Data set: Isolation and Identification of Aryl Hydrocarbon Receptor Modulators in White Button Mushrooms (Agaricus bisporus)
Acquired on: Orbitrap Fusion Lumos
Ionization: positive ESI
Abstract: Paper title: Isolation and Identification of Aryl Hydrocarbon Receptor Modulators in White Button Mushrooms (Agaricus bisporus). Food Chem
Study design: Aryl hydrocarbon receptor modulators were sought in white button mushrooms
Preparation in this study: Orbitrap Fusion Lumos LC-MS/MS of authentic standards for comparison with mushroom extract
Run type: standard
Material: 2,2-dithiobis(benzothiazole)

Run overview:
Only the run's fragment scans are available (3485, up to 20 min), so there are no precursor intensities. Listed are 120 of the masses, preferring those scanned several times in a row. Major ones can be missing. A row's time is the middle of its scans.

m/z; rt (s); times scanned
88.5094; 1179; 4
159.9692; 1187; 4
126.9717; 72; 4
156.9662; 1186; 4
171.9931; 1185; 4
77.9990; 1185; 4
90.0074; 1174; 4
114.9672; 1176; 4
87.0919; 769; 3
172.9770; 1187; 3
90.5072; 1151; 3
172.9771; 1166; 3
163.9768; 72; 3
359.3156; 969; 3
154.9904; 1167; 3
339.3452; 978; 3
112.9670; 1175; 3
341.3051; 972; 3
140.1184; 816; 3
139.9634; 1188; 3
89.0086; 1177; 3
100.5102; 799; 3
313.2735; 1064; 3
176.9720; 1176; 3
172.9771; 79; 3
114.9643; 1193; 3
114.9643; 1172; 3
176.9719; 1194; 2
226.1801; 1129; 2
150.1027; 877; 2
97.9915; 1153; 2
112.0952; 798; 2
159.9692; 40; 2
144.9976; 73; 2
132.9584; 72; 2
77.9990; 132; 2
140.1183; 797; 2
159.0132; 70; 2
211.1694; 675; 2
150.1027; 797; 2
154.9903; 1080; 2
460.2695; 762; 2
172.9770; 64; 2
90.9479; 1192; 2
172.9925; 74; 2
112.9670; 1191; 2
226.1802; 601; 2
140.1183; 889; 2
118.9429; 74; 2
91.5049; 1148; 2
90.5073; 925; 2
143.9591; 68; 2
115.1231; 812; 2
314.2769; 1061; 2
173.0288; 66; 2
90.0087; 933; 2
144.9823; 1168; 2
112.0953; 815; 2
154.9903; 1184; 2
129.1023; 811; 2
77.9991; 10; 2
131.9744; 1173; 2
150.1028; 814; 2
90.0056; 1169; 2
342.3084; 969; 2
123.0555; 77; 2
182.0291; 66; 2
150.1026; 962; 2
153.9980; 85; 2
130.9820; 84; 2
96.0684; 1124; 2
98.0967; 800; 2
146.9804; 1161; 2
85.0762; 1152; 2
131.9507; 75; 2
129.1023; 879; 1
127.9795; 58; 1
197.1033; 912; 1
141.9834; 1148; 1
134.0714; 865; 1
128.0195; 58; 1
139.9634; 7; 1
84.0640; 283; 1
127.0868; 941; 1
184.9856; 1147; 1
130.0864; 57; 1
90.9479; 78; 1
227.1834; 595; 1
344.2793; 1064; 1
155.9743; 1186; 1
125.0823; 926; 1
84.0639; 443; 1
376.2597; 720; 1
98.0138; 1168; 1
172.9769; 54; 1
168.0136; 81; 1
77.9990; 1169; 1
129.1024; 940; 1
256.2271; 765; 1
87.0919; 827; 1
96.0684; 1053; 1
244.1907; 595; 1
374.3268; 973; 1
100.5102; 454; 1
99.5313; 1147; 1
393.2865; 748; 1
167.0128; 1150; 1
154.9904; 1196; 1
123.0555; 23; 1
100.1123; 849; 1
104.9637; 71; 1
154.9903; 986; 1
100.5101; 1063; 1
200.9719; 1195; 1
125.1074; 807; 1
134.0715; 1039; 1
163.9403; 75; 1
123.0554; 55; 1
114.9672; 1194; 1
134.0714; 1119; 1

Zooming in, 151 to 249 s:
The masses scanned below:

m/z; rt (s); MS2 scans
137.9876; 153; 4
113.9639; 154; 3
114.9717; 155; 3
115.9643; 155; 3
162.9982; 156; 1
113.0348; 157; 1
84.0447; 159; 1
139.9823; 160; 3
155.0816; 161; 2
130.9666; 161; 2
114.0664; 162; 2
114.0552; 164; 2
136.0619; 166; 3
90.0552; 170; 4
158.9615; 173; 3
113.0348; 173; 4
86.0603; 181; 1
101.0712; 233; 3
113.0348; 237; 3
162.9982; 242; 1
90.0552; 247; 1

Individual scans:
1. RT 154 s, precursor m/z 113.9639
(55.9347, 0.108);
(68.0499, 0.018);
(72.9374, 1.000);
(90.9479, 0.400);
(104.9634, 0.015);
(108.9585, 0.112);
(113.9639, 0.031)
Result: Reads as iron adduct ion (FeC2H4NO+).

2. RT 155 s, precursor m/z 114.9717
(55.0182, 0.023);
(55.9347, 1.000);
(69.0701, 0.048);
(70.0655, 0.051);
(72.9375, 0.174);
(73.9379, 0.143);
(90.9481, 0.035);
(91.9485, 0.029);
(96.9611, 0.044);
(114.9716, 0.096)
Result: Reads as inorganic or metal-containing ion.

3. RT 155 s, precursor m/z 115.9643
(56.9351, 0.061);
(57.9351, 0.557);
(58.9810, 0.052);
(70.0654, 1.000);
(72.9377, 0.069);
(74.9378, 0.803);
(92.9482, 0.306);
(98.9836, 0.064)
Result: Reads as nickel adduct ion (NiC2H4NO+). A better scan would help confirm this.

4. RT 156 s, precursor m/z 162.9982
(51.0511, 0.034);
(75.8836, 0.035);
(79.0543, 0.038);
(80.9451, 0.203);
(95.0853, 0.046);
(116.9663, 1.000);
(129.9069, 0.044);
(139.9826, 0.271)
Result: Reads as inorganic or metal-containing ion.

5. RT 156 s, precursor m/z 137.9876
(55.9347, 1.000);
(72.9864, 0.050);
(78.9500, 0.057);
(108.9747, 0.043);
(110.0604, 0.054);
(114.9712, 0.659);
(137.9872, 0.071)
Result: Reads as inorganic or metal-containing ion.

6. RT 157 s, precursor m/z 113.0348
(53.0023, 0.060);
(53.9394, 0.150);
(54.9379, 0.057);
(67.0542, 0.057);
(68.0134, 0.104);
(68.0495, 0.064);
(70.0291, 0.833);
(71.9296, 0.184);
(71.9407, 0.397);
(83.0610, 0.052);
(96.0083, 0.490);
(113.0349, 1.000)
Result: [M+H]+ of C4H4N2O2, probably Uracil, O=c1cc[nH]c(=O)[nH]1. Class: Diazines.
Peak assignments:
- 53.0023 C3HO+ (loss of CH4N2O)
- 68.0134 C3H2NO+ (loss of CH3NO)
- 70.0291 C3H4NO+ (loss of HNCO)
- 96.0083 C4H2NO2+ (loss of NH3)
- 113.0349 precursor
Possible structures for C4H4N2O2 [M+H]+ (probability):
- Uracil, O=c1cc[nH]c(=O)[nH]1 (0.72)
- 4-iminooxazin-3-one, N=c1cco[nH]c1=O (0.04)
- not listed (0.24)

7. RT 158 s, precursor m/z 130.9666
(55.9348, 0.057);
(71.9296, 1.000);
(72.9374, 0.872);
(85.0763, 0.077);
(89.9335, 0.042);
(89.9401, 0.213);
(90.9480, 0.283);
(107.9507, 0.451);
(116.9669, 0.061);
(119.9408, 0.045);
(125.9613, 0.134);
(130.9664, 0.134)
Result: Reads as inorganic or metal-containing ion.

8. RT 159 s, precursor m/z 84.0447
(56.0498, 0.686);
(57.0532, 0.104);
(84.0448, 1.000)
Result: Tentative composition C4H6NO+.
Peak assignments:
- 56.0498 C3H6N+ (loss of CO)
- 84.0448 precursor

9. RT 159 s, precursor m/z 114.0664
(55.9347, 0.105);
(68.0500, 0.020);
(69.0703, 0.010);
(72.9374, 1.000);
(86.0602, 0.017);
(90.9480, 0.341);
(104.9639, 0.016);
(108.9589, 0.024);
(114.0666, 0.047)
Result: Tentative composition C4H8N3O+. A better scan would help confirm this. Much of the strong signal is not assigned to this ion.

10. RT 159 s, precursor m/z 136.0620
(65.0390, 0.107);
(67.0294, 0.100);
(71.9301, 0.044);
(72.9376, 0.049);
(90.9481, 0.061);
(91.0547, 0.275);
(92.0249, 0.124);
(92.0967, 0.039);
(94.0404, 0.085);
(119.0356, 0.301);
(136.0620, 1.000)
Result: Mass differences fit NH3 to 119.0356. Small ions: 119.0356 C5H3N4+, 94.0404 C4H4N3+, 92.0249 C4H2N3+, 91.0547 C7H7+, 67.0294 C3H3N2+, 65.0390 C5H5+. Possible markers: 91.0547 (benzyl or tropylium).

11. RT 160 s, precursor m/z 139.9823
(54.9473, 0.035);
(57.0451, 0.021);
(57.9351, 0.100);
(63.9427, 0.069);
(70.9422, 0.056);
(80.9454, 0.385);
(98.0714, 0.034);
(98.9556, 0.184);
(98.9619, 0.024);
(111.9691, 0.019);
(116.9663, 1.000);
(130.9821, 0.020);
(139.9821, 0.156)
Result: Reads as inorganic or metal-containing ion.

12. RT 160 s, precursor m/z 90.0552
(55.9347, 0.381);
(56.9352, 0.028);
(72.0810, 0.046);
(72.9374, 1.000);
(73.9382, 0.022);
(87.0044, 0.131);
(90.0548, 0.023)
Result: Tentative composition C3H8NO2+. Much of the strong signal is not assigned to this ion.

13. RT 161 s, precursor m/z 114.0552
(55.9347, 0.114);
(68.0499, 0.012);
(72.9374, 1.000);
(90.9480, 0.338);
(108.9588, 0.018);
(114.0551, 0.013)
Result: Tentative composition C5H8NO2+. Much of the strong signal is not assigned to this ion.

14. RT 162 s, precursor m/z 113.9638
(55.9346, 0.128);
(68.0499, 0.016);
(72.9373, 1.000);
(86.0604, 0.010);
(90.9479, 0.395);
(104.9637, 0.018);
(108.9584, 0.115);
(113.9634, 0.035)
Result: Reads as iron adduct ion (FeC2H4NO+).

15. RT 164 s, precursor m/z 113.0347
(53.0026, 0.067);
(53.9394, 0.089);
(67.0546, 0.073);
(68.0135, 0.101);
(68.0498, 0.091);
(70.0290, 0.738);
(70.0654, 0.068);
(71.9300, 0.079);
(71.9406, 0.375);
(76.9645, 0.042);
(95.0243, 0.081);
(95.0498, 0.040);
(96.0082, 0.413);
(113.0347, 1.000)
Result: [M+H]+ of C4H4N2O2, probably Uracil, O=c1cc[nH]c(=O)[nH]1.
Peak assignments:
- 53.0026 C3HO+ (loss of CH4N2O)
- 68.0135 C3H2NO+ (loss of CH3NO)
- 70.0290 C3H4NO+ (loss of HNCO)
- 95.0243 C4H3N2O+ (loss of H2O)
- 96.0082 C4H2NO2+ (loss of NH3)
- 113.0347 precursor
Possible structures for C4H4N2O2 [M+H]+ (probability):
- Uracil, O=c1cc[nH]c(=O)[nH]1 (0.72)
- 4-iminooxazin-3-one, N=c1cco[nH]c1=O (0.04)
- not listed (0.24)

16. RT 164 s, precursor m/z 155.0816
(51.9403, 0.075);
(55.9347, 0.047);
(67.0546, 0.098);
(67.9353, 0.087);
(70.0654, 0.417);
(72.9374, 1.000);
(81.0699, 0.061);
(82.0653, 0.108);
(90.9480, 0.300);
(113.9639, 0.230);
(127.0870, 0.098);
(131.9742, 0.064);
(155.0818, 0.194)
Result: Tentative composition C7H11N2O2+. Much of the strong signal is not assigned to this ion.

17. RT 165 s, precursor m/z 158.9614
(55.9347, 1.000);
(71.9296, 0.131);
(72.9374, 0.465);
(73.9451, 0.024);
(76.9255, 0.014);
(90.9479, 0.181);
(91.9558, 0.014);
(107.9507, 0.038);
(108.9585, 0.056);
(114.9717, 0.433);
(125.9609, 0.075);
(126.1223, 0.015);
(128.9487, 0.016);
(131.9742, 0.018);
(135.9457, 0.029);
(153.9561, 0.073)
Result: Reads as salt cluster ion.

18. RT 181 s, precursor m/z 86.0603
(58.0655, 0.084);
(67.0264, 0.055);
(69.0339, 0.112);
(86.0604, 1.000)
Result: The ion is C4H8NO+.
Peak assignments:
- 58.0655 C3H8N+ (loss of CO)
- 69.0339 C4H5O+ (loss of NH3)
- 86.0604 precursor
Possible structures for C4H7NO [M+H]+ (probability):
- 3-aminobut-3-en-2-one, C=C(N)C(C)=O (0.28)
- Methacrylamide, C=C(C)C(N)=O (0.12)
- crotonoamide, CC=CC(N)=O (0.09)
- not listed (0.51)

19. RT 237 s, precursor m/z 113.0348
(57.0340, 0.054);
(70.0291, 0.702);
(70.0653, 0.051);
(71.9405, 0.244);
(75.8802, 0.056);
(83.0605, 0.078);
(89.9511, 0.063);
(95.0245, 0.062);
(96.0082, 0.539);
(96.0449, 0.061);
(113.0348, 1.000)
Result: Ion C4H5N2O2+, likely [M+H]+ of C4H4N2O2; structure open.
Peak assignments:
- 57.0340 C3H5O+ (loss of CN2O)
- 70.0291 C3H4NO+ (loss of HNCO)
- 95.0245 C4H3N2O+ (loss of H2O)
- 96.0082 C4H2NO2+ (loss of NH3)
- 113.0348 precursor
Possible structures for C4H4N2O2 [M+H]+ (probability):
- Uracil, O=c1cc[nH]c(=O)[nH]1 (0.30)
- not listed (0.70)

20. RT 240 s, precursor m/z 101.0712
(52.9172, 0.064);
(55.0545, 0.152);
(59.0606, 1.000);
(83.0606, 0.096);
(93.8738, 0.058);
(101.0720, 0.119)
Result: Ion C4H9N2O+, likely [M+H]+ of C4H8N2O; structure open.
Peak assignments:
- 59.0606 C2H7N2+ (loss of C2H2O)
- 83.0606 C4H7N2+ (loss of H2O)
- 101.0720 precursor

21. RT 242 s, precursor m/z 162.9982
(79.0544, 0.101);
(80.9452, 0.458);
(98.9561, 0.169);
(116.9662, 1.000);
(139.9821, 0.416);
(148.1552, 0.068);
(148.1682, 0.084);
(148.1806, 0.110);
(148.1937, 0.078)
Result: Reads as inorganic or metal-containing ion.

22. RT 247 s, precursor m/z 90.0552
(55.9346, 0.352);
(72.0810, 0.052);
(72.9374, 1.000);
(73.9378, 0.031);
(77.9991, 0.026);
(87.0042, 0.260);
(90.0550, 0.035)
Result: Tentative composition C3H8NO2+. Much of the strong signal is not assigned to this ion.

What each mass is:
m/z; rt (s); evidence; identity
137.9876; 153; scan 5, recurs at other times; probably an inorganic or metal-containing ion (perhaps background, or a peak's tail)
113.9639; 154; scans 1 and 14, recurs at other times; probably an iron adduct ion (perhaps background, or a peak's tail)
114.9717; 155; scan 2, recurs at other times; probably an inorganic or metal-containing ion (perhaps background, or a peak's tail)
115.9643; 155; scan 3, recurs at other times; probably a nickel adduct ion (perhaps background, or a peak's tail)
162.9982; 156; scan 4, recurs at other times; probably an inorganic or metal-containing ion (perhaps background, or a peak's tail)
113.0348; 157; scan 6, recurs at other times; likely Uracil, C4H4N2O2 [M+H]+ (perhaps background, or a peak's tail)
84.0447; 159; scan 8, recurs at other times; tentatively C4H6NO+ (perhaps background, or a peak's tail)
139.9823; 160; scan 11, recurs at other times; probably an inorganic or metal-containing ion (perhaps background, or a peak's tail)
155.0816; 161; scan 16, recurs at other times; tentatively C7H11N2O2+ (the spectrum may be mixed) (perhaps background, or a peak's tail)
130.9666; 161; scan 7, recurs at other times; probably an inorganic or metal-containing ion (perhaps background, or a peak's tail)
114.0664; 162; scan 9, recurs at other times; tentatively C4H8N3O+ (the spectrum may be mixed) (perhaps background, or a peak's tail)
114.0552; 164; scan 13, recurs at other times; tentatively C5H8NO2+ (the spectrum may be mixed) (perhaps background, or a peak's tail)
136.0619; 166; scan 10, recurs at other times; unassigned (perhaps background, or a peak's tail)
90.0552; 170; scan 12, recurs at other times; tentatively C3H8NO2+ (the spectrum may be mixed) (perhaps background, or a peak's tail)
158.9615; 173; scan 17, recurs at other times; probably a salt cluster ion (perhaps background, or a peak's tail)
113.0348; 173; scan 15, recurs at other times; likely Uracil, C4H4N2O2 [M+H]+ (perhaps background, or a peak's tail)
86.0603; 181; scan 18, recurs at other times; C4H8NO+ (perhaps background, or a peak's tail)
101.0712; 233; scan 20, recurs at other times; probably C4H8N2O [M+H]+ (perhaps background, or a peak's tail)
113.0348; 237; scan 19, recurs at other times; probably C4H4N2O2 [M+H]+ (perhaps background, or a peak's tail)
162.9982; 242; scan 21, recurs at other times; probably an inorganic or metal-containing ion (perhaps background, or a peak's tail)
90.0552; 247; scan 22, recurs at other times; tentatively C3H8NO2+ (the spectrum may be mixed) (perhaps background, or a peak's tail)